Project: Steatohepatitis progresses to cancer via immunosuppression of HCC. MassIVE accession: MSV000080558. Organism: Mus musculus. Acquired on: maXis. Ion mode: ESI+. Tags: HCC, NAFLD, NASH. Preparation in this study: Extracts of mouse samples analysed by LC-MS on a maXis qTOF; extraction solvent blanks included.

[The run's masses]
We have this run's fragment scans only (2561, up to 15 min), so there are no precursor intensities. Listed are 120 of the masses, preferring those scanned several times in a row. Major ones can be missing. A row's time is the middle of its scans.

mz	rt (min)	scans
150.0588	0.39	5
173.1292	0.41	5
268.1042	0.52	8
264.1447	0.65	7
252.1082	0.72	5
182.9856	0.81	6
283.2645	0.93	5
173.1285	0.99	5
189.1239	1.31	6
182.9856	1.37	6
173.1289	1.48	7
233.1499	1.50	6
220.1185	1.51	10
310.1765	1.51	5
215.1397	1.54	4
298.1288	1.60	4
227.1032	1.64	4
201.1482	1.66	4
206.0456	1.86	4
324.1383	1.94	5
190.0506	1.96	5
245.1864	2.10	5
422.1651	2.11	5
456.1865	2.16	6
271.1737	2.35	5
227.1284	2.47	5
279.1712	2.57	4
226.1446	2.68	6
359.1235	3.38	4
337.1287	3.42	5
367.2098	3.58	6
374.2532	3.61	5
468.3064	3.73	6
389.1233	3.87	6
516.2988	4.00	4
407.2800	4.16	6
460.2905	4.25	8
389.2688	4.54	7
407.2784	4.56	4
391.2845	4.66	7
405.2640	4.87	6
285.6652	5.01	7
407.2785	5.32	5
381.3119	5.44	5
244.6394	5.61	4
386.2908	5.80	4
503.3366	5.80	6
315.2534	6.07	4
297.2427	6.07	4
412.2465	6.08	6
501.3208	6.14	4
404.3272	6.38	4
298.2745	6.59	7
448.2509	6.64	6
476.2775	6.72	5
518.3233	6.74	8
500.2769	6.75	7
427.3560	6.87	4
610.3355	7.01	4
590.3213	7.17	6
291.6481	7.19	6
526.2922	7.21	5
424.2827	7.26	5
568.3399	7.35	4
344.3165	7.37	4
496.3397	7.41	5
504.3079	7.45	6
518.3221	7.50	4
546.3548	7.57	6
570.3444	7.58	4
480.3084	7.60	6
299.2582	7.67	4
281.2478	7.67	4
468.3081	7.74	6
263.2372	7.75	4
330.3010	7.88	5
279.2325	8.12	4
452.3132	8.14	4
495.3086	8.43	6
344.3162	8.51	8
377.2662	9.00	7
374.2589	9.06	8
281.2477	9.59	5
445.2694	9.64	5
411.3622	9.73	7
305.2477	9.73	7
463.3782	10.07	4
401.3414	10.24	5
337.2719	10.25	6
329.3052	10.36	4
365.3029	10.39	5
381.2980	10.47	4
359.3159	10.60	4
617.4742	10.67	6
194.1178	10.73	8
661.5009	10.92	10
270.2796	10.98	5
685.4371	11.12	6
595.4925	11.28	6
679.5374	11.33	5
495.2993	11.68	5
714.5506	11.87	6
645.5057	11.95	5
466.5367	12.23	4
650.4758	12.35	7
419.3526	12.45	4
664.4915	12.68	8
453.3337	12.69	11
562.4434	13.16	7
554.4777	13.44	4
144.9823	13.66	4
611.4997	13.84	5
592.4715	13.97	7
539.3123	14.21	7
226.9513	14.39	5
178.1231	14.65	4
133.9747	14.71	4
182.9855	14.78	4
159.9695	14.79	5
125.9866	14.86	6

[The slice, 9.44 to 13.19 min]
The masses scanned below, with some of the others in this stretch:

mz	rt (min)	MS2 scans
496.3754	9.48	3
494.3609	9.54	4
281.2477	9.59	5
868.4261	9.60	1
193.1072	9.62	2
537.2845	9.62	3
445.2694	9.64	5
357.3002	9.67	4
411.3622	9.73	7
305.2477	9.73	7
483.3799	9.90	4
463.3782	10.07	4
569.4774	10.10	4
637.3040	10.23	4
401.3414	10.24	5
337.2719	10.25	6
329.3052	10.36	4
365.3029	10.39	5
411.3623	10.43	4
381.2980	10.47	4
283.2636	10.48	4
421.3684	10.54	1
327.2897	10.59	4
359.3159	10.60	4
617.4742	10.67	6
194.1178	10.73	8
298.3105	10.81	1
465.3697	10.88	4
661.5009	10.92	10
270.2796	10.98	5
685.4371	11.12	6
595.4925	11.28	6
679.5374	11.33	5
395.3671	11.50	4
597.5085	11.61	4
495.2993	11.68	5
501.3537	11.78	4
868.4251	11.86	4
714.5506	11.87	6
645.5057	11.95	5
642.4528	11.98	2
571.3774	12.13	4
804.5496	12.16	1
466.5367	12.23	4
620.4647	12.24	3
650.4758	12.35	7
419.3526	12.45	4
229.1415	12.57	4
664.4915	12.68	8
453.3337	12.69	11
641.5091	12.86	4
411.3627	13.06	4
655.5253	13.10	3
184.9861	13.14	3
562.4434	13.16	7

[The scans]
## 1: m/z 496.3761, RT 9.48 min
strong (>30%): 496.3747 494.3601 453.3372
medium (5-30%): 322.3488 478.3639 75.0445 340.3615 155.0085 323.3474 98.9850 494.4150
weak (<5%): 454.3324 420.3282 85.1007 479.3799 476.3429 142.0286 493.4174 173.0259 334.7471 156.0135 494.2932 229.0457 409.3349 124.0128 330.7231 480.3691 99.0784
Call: The ion is C25H55NO6P+.

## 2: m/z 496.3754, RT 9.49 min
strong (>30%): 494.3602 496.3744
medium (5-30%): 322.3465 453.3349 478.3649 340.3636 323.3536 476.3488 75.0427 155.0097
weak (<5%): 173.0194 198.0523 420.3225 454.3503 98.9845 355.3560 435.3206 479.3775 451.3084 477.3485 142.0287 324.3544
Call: The ion is C25H55NO6P+.

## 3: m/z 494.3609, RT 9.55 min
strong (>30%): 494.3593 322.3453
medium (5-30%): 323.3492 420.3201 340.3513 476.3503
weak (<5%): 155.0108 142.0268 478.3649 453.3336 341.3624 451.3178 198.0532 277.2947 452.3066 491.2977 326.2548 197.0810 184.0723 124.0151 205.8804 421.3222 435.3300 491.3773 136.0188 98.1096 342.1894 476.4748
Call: The ion is C25H53NO6P+.

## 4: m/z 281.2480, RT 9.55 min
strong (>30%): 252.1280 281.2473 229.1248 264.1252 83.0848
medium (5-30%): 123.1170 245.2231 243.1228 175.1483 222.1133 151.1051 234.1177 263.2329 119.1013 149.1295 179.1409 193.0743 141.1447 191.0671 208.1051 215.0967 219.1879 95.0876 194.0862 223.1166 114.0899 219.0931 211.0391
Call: Best ion formula, uncertain: C18H33O2+. Some main peaks are unassigned, so the spectrum may be mixed.

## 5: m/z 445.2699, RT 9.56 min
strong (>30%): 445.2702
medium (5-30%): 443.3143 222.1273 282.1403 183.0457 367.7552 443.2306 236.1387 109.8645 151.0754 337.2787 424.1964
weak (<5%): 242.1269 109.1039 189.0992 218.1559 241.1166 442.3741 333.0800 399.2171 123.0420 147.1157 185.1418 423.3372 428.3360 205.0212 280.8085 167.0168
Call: Best ion formula, uncertain: C21H43NaO6P+. Another ion of the same compound would help confirm this.

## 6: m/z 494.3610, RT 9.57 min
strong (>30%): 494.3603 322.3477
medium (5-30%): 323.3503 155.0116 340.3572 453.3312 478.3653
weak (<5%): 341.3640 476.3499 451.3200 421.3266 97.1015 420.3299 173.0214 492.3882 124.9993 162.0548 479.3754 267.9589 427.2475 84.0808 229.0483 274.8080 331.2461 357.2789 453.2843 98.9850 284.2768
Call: Probably LPE O-20:1, C25H52NO6P, as [M+H]+. (p = 0.90).
Peak formulas, by exact mass:
494.3603 = precursor
476.3499 = C25H51NO5P+
451.3200 = C23H48O6P+
340.3572 = C22H46NO+
322.3477 = C22H44N+
173.0214 = C3H10O6P+
162.0548 = C9H8NO2+
155.0116 = C3H8O5P+
124.9993 = C2H6O4P+
97.1015 = C7H13+

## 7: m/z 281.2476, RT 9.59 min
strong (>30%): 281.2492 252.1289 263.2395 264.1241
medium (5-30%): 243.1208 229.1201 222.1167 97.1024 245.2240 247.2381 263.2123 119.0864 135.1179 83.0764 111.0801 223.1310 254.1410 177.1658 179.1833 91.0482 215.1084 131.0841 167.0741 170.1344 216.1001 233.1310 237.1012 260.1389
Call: Best ion formula, uncertain: C18H33O2+. Some main peaks are unassigned, so the spectrum may be mixed.

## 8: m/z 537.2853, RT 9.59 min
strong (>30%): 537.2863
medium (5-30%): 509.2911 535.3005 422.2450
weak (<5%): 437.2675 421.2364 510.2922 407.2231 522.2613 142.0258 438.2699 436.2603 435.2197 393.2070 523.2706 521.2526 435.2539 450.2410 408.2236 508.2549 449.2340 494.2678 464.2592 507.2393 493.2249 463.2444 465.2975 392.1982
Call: Ion C33H37N4O3+, likely [M+H]+ of C33H36N4O3; structure open. (p = 0.79). Likely class: Tetrapyrroles and derivatives.
Peak formulas, by exact mass:
537.2863 = precursor
523.2706 = C32H35N4O3+
522.2613 = C32H34N4O3+•
509.2911 = C32H37N4O2+
507.2393 = C31H31N4O3+
493.2249 = C30H29N4O3+
464.2592 = C32H34NO2+
450.2410 = C29H30N4O+•
449.2340 = C29H29N4O+
438.2699 = C30H34N2O+•
435.2539 = C29H31N4+
435.2197 = C28H27N4O+
422.2450 = C25H32N3O3+
421.2364 = C25H31N3O3+•
407.2231 = C27H27N4+
393.2070 = C26H25N4+
392.1982 = C23H26N3O3+
142.0258 = C4H4N3O3+

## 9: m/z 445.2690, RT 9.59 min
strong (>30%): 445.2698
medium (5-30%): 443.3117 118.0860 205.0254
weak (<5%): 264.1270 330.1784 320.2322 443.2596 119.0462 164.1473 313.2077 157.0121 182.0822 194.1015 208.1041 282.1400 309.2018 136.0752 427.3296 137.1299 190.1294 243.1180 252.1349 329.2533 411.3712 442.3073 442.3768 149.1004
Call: Best ion formula, uncertain: C21H43NaO6P+. Another ion of the same compound would help confirm this.

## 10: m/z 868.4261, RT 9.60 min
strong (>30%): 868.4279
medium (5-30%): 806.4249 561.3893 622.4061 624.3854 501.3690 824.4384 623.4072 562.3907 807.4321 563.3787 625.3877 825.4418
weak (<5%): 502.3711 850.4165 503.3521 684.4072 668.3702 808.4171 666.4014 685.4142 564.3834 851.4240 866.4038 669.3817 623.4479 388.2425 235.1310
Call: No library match. No formula scored well. Neutral losses: H2O to 850.4165, CO2 to 824.4384.

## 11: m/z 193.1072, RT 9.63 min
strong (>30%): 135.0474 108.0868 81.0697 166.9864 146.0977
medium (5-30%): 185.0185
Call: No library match. No formula scored well.

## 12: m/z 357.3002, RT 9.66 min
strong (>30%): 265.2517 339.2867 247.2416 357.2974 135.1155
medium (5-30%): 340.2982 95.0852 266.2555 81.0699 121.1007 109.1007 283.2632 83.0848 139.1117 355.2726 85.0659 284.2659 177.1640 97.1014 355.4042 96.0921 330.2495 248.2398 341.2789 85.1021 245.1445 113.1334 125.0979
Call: The ion is C21H41O4+.

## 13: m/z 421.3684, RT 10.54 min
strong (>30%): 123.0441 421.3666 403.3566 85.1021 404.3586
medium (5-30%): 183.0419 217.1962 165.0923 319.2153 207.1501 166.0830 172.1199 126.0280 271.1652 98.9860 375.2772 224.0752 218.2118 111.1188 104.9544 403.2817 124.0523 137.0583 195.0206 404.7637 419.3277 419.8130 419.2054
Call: The ion is C27H49O3+. (p = 0.95).
Peak formulas, by exact mass:
421.3666 = precursor
403.3566 = C27H47O2+
217.1962 = C16H25+
165.0923 = C10H13O2+
123.0441 = C7H7O2+
85.1021 = C6H13+

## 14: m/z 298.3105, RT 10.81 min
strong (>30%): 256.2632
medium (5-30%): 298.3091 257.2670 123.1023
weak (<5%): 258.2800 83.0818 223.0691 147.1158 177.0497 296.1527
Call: Ion C19H40NO+, likely [M+H]+ of C19H39NO; structure open. (p = 0.98). Likely class: Fatty Acyls.
Peak formulas, by exact mass:
298.3091 = precursor
258.2800 = C16H36NO+
256.2632 = C16H34NO+

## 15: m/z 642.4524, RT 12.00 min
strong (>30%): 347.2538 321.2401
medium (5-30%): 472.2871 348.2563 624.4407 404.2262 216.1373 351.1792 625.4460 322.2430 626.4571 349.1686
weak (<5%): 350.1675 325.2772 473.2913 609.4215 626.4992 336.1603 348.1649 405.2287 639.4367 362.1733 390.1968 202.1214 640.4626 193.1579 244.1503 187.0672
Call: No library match. Ranked ion formulas (unconfirmed): C34H64N3O6S+, score 0.22.

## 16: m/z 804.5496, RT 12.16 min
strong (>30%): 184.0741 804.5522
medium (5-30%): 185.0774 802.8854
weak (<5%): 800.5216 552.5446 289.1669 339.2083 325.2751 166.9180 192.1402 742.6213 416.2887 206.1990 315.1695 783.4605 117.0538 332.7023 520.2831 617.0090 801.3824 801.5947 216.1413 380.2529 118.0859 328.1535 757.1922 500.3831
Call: Level 3: PC 38:7 | C46H78NO8P | [M+H]+.
Peak formulas, by exact mass:
804.5522 = precursor
339.2083 = C19H32O3P+
325.2751 = C20H37O3+
184.0741 = C5H15NO4P+

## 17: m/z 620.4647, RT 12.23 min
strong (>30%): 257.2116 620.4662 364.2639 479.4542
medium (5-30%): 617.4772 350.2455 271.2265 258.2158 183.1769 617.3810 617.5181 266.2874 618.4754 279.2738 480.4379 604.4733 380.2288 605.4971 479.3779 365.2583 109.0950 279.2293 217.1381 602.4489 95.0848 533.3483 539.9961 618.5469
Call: Ion C33H67NO7P+, likely [M+H]+ of C33H66NO7P; structure open. (p = 0.94).
Peak formulas, by exact mass:
620.4662 = precursor
364.2639 = C18H39NO4P+
350.2455 = C17H37NO4P+
271.2265 = C16H31O3+
257.2116 = C15H29O3+
95.0848 = C7H11+

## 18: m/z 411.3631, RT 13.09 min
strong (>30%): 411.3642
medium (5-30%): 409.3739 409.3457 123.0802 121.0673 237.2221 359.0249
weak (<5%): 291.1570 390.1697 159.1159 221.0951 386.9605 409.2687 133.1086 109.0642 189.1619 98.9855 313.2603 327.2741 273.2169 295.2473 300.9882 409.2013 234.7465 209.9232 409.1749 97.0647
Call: Best ion formula, uncertain: C29H47O+. This scan alone may not settle the call.

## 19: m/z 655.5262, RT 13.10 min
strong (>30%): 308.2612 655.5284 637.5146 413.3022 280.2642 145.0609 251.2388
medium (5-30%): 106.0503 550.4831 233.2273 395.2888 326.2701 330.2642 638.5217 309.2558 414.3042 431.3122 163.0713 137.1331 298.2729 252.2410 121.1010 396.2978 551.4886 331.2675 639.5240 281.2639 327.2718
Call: Ion C37H71N2O7+, likely [M+H]+ of C37H70N2O7; structure open. (p = 0.96).
Peak formulas, by exact mass:
655.5284 = precursor
638.5217 = C37H70N2O6+•
637.5146 = C37H69N2O6+
550.4831 = C34H64NO4+
431.3122 = C22H43N2O6+
413.3022 = C22H41N2O5+
396.2978 = C19H42NO7+
330.2642 = C18H36NO4+
326.2701 = C19H36NO3+
309.2558 = C18H33N2O2+
280.2642 = C18H34NO+
251.2388 = C17H31O+
233.2273 = C17H29+
163.0713 = C5H11N2O4+
145.0609 = C5H9N2O3+
137.1331 = C10H17+
121.1010 = C9H13+
106.0503 = C3H8NO3+
Structure candidates for C37H70N2O7 [M+H]+, most likely first:
CC(C)CCCCCCCCCCCC(=O)OC(CCCCCCCCCCCC(C)C)CC(=O)NCC(=O)NC(CO)C(=O)O, p=49%
NAGlySer 15:0/17:0, CCCCCCCCCCCCCCC(=O)OC(CCCCCCCC)CCCCCCCC(=O)NCC(=O)NC(CO)C(=O)O, p=5%
other, p=46%

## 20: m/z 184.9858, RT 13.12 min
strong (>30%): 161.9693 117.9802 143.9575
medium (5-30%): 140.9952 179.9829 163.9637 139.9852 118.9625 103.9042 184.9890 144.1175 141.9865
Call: Reads as inorganic or metal-containing ion. (p = 0.80)

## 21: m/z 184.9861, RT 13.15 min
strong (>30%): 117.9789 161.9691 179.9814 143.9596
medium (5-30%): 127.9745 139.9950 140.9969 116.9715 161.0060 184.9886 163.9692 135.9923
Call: Reads as inorganic or metal-containing ion. (p = 0.80)

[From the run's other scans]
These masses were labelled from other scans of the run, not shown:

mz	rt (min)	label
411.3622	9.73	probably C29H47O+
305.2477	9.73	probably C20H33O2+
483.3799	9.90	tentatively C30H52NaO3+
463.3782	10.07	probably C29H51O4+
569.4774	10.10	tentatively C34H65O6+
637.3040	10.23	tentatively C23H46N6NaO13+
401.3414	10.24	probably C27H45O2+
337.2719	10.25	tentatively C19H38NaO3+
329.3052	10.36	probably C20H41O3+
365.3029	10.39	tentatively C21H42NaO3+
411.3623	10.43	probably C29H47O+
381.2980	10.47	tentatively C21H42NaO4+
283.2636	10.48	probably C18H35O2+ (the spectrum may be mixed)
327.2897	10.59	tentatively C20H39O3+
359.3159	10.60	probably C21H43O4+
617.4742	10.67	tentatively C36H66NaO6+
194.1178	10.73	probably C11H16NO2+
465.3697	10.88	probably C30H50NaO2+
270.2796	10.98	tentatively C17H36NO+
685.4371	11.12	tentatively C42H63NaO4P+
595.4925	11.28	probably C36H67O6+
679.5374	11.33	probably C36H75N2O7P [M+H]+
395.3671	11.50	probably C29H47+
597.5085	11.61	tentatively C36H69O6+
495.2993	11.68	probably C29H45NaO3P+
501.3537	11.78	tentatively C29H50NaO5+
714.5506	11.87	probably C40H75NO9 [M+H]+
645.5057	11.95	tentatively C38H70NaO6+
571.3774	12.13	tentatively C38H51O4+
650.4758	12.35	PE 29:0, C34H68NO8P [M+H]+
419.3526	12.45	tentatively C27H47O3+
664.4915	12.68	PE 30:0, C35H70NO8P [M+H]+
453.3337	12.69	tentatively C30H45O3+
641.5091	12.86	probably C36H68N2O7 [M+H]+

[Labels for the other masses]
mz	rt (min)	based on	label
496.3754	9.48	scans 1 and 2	probably C25H55NO6P+
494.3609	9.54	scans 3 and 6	likely LPE O-20:1, C25H52NO6P [M+H]+
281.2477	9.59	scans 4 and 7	tentatively C18H33O2+ (the spectrum may be mixed)
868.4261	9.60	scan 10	unassigned
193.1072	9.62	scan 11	unassigned
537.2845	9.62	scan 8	probably C33H36N4O3 [M+H]+
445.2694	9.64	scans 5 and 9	tentatively C21H43NaO6P+
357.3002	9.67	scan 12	probably C21H41O4+
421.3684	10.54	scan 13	C27H49O3+
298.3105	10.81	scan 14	probably C19H39NO [M+H]+
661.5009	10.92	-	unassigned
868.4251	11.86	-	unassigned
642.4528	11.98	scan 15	unassigned
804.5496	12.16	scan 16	PC 38:7, C46H78NO8P [M+H]+
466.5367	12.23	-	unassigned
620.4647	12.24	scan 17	probably C33H66NO7P [M+H]+
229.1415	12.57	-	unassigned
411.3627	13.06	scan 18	tentatively C29H47O+
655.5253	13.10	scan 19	probably C37H70N2O7 [M+H]+
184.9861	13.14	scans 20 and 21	probably an inorganic or metal-containing ion
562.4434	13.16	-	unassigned